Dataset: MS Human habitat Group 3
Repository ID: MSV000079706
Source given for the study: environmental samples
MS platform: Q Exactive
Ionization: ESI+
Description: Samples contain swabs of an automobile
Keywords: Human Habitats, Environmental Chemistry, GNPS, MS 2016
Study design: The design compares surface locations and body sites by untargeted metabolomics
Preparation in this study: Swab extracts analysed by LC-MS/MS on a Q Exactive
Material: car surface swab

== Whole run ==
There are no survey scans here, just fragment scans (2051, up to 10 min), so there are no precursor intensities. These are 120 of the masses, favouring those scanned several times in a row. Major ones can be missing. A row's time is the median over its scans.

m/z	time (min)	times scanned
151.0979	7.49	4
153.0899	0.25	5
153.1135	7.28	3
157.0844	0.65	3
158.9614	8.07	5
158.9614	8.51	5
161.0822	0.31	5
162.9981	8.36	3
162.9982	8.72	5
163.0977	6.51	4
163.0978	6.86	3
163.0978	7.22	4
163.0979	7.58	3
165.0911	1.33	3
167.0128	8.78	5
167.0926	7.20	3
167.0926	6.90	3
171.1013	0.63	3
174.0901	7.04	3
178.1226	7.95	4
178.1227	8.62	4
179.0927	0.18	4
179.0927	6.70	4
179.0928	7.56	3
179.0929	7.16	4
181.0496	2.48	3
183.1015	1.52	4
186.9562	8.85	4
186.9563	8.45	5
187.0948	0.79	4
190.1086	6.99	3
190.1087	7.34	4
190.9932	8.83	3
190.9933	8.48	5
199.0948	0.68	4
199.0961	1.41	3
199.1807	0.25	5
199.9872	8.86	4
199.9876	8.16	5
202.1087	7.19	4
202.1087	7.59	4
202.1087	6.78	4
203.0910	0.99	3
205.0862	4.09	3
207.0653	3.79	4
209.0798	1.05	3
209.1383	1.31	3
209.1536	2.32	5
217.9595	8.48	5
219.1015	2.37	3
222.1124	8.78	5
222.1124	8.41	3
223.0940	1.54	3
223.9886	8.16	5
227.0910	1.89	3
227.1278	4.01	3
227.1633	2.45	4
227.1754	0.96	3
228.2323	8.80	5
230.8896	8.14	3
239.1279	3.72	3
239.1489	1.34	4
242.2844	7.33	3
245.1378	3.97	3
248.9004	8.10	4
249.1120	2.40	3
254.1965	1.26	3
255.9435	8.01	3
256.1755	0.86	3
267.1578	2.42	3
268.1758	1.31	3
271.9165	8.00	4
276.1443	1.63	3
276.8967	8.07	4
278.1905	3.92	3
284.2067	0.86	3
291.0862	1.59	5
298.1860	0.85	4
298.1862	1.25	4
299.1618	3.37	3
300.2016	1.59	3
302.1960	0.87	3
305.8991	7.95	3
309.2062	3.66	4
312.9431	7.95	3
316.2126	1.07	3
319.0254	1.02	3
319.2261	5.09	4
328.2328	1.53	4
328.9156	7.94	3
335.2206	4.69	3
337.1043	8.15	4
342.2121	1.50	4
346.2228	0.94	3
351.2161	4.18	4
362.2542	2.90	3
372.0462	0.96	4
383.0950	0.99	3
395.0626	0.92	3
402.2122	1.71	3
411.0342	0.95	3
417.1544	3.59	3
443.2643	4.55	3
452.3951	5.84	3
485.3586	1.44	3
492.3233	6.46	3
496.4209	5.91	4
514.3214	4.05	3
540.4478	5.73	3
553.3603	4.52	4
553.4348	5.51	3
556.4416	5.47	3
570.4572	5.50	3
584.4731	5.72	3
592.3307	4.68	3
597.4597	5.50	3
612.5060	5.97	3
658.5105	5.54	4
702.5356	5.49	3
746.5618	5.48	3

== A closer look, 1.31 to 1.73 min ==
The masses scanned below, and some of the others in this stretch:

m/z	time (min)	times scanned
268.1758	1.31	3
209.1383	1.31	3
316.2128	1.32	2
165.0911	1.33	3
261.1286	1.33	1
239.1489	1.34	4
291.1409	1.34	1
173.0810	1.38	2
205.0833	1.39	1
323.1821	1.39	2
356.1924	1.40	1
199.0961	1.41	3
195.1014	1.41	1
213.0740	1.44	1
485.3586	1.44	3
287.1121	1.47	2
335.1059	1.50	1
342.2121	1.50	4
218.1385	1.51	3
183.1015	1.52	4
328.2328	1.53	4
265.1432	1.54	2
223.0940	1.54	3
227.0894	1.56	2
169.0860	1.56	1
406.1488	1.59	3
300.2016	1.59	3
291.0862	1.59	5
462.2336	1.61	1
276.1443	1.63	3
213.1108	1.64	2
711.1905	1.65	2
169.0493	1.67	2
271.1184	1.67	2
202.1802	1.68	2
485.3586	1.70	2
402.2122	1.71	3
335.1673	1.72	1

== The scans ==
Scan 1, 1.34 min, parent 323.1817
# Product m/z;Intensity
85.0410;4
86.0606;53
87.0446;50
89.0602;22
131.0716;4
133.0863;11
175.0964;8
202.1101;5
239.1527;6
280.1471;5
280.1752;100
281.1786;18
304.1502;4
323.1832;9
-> Small ions: 89.0602 C4H9O2+, 87.0446 C4H7O2+, 86.0606 C4H8NO+. Possible markers: 89.0602 (polyethylene glycol unit). Ranked ion formulas (unconfirmed): C13H27N2O7+ 0.34.

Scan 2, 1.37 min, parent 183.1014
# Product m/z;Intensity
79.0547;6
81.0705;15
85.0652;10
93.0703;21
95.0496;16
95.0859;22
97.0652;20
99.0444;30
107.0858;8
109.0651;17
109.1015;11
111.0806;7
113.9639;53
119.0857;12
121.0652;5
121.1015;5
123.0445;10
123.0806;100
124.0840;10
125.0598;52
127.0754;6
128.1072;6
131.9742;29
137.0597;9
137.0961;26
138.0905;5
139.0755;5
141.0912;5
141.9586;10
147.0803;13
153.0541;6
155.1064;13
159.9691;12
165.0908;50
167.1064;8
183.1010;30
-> Likely formula C10H14O3 ([M+H]+, ion C10H15O3+). Confidence 0.82.
Peak assignments:
- 79.0547 C6H7+
- 81.0705 C6H9+
- 85.0652 C5H9O+ (loss of C5H6O2)
- 93.0703 C7H9+ (loss of C3H6O3)
- 95.0496 C6H7O+ (loss of C4H8O2)
- 95.0859 C7H11+ (loss of C3H4O3)
- 97.0652 C6H9O+ (loss of C4H6O2)
- 99.0444 C5H7O2+ (loss of C5H8O)
- 107.0858 C8H11+ (loss of C2H4O3)
- 109.0651 C7H9O+ (loss of C3H6O2)
- 109.1015 C8H13+ (loss of C2H2O3)
- 111.0806 C7H11O+ (loss of C3H4O2)
- 119.0857 C9H11+ (loss of CH2O2 + H2O)
- 121.0652 C8H9O+ (loss of C2H6O2)
- 121.1015 C9H13+ (loss of CH2O3)
- 123.0445 C7H7O2+ (loss of C3H8O)
- 123.0806 C8H11O+ (loss of C2H4O2)
- 125.0598 C7H9O2+ (loss of C3H6O)
- 127.0754 C7H11O2+ (loss of C3H4O)
- 137.0597 C8H9O2+ (loss of C2H6O)
- 137.0961 C9H13O+ (loss of CH2O2)
- 139.0755 C8H11O2+ (loss of C2H4O)
- 141.0912 C8H13O2+ (loss of C2H2O)
- 147.0803 C10H11O+ (loss of 2 H2O)
- 153.0541 C8H9O3+ (loss of C2H6)
- 155.1064 C9H15O2+ (loss of CO)
- 165.0908 C10H13O2+ (loss of H2O)
- 183.1010 precursor

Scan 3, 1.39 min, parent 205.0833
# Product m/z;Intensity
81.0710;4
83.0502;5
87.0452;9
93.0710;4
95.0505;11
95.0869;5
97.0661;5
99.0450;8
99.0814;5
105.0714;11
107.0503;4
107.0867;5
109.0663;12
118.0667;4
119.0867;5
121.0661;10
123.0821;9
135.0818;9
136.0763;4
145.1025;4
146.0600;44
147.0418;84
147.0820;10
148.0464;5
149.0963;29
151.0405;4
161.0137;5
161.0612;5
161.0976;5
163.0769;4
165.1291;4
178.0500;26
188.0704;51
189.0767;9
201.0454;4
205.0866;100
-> Small ions: 99.0814 C6H11O+, 99.0450 C5H7O2+.

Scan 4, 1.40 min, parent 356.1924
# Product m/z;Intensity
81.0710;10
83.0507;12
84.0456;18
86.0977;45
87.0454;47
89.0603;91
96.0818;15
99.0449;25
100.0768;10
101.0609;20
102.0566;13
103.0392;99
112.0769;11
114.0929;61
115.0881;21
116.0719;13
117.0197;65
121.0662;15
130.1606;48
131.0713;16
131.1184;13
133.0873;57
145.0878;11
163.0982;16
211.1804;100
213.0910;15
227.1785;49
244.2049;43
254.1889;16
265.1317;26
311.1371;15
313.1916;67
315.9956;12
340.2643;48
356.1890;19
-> Small ions: 131.1184 C6H15N2O+, 131.0713 C6H11O3+, 103.0392 C4H7O3+, 99.0449 C5H7O2+, 96.0818 C6H10N+, 89.0603 C4H9O2+. Possible markers: 89.0603 (polyethylene glycol unit).

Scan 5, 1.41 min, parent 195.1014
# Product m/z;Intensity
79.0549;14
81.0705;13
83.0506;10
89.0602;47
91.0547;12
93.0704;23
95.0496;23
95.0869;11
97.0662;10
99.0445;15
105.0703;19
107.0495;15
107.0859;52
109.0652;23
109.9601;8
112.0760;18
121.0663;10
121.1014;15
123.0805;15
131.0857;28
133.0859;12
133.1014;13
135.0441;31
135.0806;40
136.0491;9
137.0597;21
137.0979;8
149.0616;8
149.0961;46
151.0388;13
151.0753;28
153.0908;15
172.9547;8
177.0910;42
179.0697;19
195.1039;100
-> Precursor loses H2O to 177.0910, CH2O2 to 149.0961, C2H4O2 to 135.0806, CH2O2 + H2O to 131.0857. Small ions: 131.0857 C10H11+, 121.1014 C9H13+, 109.0652 C7H9O+, 107.0859 C8H11+, 107.0495 C7H7O+, 105.0703 C8H9+, 99.0445 C5H7O2+, 95.0496 C6H7O+, 93.0704 C7H9+, 91.0547 C7H7+, 89.0602 C4H9O2+, 81.0705 C6H9+, 79.0549 C6H7+. Possible markers: 91.0547 (benzyl or tropylium), 89.0602 (polyethylene glycol unit).

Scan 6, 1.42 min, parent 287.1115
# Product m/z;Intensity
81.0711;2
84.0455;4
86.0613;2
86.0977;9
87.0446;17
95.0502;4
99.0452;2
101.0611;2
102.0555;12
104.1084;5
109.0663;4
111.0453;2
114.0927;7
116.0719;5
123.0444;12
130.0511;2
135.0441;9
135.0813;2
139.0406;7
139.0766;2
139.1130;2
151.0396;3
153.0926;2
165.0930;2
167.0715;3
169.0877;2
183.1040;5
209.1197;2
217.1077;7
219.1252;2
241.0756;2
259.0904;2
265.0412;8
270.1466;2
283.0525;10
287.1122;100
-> Small ions: 135.0813 C9H11O+, 123.0444 C7H7O2+, 102.0555 C4H8NO2+, 87.0446 C4H7O2+.

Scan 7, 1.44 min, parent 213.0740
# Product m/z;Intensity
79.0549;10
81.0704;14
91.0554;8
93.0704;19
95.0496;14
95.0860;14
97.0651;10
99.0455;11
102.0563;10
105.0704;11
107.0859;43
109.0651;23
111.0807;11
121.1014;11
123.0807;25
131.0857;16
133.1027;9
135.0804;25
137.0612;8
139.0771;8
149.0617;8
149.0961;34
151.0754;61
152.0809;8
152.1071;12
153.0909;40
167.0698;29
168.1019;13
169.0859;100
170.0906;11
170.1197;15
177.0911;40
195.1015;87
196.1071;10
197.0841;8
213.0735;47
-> Best ion formula, uncertain: C8H14NaO5+. This ion alone may not settle the call.

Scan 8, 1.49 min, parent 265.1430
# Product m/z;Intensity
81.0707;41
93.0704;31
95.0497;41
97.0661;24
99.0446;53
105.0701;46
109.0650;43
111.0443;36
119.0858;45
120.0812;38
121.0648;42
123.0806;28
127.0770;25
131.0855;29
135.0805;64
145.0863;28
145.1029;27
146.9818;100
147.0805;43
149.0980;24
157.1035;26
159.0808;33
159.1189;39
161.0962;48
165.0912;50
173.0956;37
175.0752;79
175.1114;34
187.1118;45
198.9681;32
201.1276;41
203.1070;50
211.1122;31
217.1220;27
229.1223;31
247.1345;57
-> Precursor loses 2 H2O to 229.1223, 3 H2O to 211.1122, CH2O2 + H2O to 201.1276, C6H10O4 to 119.0858. Small ions: 145.0863 C7H13O3+, 131.0855 C10H11+, 120.0812 C8H10N+, 119.0858 C9H11+, 111.0443 C6H7O2+, 109.0650 C7H9O+, 105.0701 C8H9+, 99.0446 C5H7O2+, 95.0497 C6H7O+, 93.0704 C7H9+, 81.0707 C6H9+. Possible markers: 120.0812 (phenylalanine immonium).

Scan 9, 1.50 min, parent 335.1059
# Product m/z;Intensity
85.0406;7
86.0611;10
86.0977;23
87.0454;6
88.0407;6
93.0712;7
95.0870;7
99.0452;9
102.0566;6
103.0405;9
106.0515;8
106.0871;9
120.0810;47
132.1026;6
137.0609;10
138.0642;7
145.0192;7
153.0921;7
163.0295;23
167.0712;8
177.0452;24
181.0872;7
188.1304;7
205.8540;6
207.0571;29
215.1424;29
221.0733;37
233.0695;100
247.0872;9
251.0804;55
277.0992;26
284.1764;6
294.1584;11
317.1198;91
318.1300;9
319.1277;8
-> Small ions: 167.0712 C9H11O3+, 153.0921 C9H13O2+, 132.1026 C6H14NO2+, 120.0810 C8H10N+, 106.0871 C4H12NO2+, 86.0611 C4H8NO+, 85.0406 C3H5N2O+. Possible markers: 120.0810 (phenylalanine immonium).

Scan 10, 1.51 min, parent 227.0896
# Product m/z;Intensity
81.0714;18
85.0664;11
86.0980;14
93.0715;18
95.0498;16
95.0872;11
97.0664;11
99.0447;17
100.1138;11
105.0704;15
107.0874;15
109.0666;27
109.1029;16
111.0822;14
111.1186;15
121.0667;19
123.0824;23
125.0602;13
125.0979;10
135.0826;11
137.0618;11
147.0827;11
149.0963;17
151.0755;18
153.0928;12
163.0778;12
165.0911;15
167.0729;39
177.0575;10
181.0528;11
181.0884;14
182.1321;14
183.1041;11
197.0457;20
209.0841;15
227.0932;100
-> Small ions: 99.0447 C5H7O2+.

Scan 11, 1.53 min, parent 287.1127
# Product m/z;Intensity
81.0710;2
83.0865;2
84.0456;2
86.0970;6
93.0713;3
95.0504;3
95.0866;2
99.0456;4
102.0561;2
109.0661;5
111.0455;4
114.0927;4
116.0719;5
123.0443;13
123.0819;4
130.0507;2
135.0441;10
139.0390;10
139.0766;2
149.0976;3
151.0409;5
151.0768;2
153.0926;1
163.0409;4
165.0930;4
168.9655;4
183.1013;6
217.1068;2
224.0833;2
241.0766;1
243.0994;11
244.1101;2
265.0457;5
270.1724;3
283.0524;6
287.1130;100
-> Small ions: 130.0507 C5H8NO3+, 123.0443 C7H7O2+, 86.0970 C5H12N+, 83.0865 C6H11+. Possible markers: 86.0970 (leucine or isoleucine immonium).

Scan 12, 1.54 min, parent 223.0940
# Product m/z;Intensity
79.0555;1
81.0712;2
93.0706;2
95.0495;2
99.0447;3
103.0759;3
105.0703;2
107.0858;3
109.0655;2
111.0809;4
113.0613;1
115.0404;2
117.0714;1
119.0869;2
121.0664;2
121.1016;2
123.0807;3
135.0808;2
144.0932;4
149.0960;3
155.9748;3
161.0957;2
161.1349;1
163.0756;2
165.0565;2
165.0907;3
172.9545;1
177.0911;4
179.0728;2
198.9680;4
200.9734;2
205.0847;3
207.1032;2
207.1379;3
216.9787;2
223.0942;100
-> Best ion formula, uncertain: C10H16NaO4+.

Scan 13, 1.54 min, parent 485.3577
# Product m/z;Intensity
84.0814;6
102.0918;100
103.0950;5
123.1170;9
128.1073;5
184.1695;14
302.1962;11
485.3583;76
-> [M+H]+ of C26H48N2O6, probably CC1(C)CC(OC(=O)CCC(=O)OC2CC(C)(C)N(CCO)C(C)(C)C2)CC(C)(C)N1CCO. Confidence 0.72.
Possible structures for C26H48N2O6 [M+H]+ (probability):
- CC1(C)CC(OC(=O)CCC(=O)OC2CC(C)(C)N(CCO)C(C)(C)C2)CC(C)(C)N1CCO, p=0.72
- CCON1C(C)(C)CC(OC(=O)CCC(=O)OC2CC(C)(C)N(OCC)C(C)(C)C2)CC1(C)C, p=0.04
- not listed, p=0.24
Peak assignments:
- 84.0814 C5H10N+ tetrahydropyridinium (piperidine type)
- 102.0918 C5H12NO+
- 123.1170 C9H15+
- 128.1073 C7H14NO+
- 184.1695 C11H22NO+ (*C1CC(C)(C)N(CCO)C(C)(C)C1)
- 302.1962 C15H28NO5+ (*OC(=O)CCC(=O)OC1CC(C)(C)N(CCO)C(C)(C)C1)
- 485.3583 precursor

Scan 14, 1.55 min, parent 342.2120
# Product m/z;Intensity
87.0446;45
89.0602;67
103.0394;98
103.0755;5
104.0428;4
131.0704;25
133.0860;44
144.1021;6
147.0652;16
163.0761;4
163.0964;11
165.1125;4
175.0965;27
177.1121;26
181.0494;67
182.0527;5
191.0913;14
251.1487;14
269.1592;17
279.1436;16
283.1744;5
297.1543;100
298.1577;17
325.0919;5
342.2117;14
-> Likely formula C14H28O8 ([M+NH4]+, ion C14H32NO8+). Confidence 0.85.
Possible structures for C14H28O8 [M+NH4]+ (probability):
- CCOC(=O)COCCOCCOCCOCCOCCO, p=0.12
- not listed, p=0.88
Peak assignments:
- 87.0446 C4H7O2+
- 89.0602 C4H9O2+
- 103.0394 C4H7O3+
- 103.0755 C5H11O2+
- 131.0704 C6H11O3+
- 147.0652 C6H11O4+
- 163.0761 C10H11O2+
- 163.0964 C7H15O4+
- 165.1125 C7H17O4+
- 175.0965 C8H15O4+
- 181.0494 C9H9O4+
- 251.1487 C11H23O6+ (loss of C3H9NO2)
- 269.1592 C11H25O7+ (loss of C3H7NO)
- 279.1436 C12H23O7+
- 283.1744 C12H27O7+ (loss of C2H5NO)
- 297.1543 C12H25O8+ (loss of C2H7N)
- 342.2117 precursor

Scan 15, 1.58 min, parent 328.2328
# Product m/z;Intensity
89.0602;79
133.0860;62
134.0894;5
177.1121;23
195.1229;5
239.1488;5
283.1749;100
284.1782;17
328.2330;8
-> Tentatively CCOCCOCCOCCOCCOCCOCCO (C14H30O7, [M+NH4]+). Confidence 0.62. Likely class: Organooxygen compounds.
Possible structures for C14H30O7 [M+NH4]+ (probability):
- CCOCCOCCOCCOCCOCCOCCO, p=0.62
- not listed, p=0.38
Peak assignments:
- 89.0602 C4H9O2+
- 195.1229 C8H19O5+
- 239.1488 C10H23O6+ (loss of C4H11NO)
- 283.1749 C12H27O7+ (loss of C2H7N)
- 328.2330 precursor

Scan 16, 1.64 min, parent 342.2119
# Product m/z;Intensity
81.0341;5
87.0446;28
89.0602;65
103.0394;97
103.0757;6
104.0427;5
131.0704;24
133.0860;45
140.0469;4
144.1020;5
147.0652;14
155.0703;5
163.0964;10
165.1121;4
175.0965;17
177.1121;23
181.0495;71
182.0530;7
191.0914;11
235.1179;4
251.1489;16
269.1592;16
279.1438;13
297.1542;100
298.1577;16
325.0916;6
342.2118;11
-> Likely formula C14H28O8 ([M+NH4]+, ion C14H32NO8+). Confidence 0.85.
Possible structures for C14H28O8 [M+NH4]+ (probability):
- CCOC(=O)COCCOCCOCCOCCOCCO, p=0.12
- not listed, p=0.88
Peak assignments:
- 81.0341 C5H5O+
- 87.0446 C4H7O2+
- 89.0602 C4H9O2+
- 103.0394 C4H7O3+
- 103.0757 C5H11O2+
- 131.0704 C6H11O3+
- 147.0652 C6H11O4+
- 155.0703 C8H11O3+
- 163.0964 C7H15O4+
- 165.1121 C7H17O4+
- 175.0965 C8H15O4+
- 181.0495 C9H9O4+
- 251.1489 C11H23O6+ (loss of C3H9NO2)
- 269.1592 C11H25O7+ (loss of C3H7NO)
- 279.1438 C12H23O7+
- 297.1542 C12H25O8+ (loss of C2H7N)
- 342.2118 precursor

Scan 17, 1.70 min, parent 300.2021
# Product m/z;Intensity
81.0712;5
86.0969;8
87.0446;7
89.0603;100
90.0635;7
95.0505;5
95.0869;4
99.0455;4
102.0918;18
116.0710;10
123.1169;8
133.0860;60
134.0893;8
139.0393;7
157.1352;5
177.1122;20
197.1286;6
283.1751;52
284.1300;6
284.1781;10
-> [M+NH4]+ of C12H26O7, probably Hexaethylene glycol, OCCOCCOCCOCCOCCOCCO. Confidence 0.88. Likely class: Organooxygen compounds.
Possible structures for C12H26O7 [M+NH4]+ (probability):
- Hexaethylene glycol, OCCOCCOCCOCCOCCOCCO, p=0.88
- not listed, p=0.12
Peak assignments:
- 87.0446 C4H7O2+
- 89.0603 C4H9O2+ (*CCOCCO)
- 123.1169 C9H15+
- 139.0393 C7H7O3+
- 283.1751 C12H27O7+ (loss of NH3)

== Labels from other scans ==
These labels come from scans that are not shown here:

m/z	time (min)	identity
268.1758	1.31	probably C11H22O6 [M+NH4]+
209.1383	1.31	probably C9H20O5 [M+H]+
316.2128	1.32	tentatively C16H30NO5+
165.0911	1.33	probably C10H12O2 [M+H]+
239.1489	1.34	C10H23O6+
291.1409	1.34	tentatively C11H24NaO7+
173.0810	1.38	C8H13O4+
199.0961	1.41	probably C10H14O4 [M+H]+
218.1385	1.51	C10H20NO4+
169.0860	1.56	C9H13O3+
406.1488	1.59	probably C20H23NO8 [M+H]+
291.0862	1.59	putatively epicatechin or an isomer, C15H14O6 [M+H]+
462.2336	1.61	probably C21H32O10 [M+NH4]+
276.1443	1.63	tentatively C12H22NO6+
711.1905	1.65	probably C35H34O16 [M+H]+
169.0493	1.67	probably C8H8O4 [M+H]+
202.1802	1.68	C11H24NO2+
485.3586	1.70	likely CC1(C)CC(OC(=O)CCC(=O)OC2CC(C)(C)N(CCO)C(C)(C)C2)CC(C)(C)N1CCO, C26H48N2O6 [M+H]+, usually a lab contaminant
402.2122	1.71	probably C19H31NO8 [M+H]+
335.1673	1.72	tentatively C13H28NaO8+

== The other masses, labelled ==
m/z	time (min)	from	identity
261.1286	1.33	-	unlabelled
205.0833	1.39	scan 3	unlabelled
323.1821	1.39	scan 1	unlabelled
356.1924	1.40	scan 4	unlabelled
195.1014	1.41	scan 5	unlabelled
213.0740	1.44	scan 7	tentatively C8H14NaO5+
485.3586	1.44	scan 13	likely CC1(C)CC(OC(=O)CCC(=O)OC2CC(C)(C)N(CCO)C(C)(C)C2)CC(C)(C)N1CCO, C26H48N2O6 [M+H]+, usually a lab contaminant
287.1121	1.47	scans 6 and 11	unlabelled
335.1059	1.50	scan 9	unlabelled
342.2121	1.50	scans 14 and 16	probably C14H28O8 [M+NH4]+
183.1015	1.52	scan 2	probably C10H14O3 [M+H]+
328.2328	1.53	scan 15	tentatively CCOCCOCCOCCOCCOCCOCCO, C14H30O7 [M+NH4]+, usually a lab contaminant
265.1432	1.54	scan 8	unlabelled
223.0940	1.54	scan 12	tentatively C10H16NaO4+
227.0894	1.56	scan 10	unlabelled
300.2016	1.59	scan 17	likely Hexaethylene glycol, C12H26O7 [M+NH4]+, usually a lab contaminant
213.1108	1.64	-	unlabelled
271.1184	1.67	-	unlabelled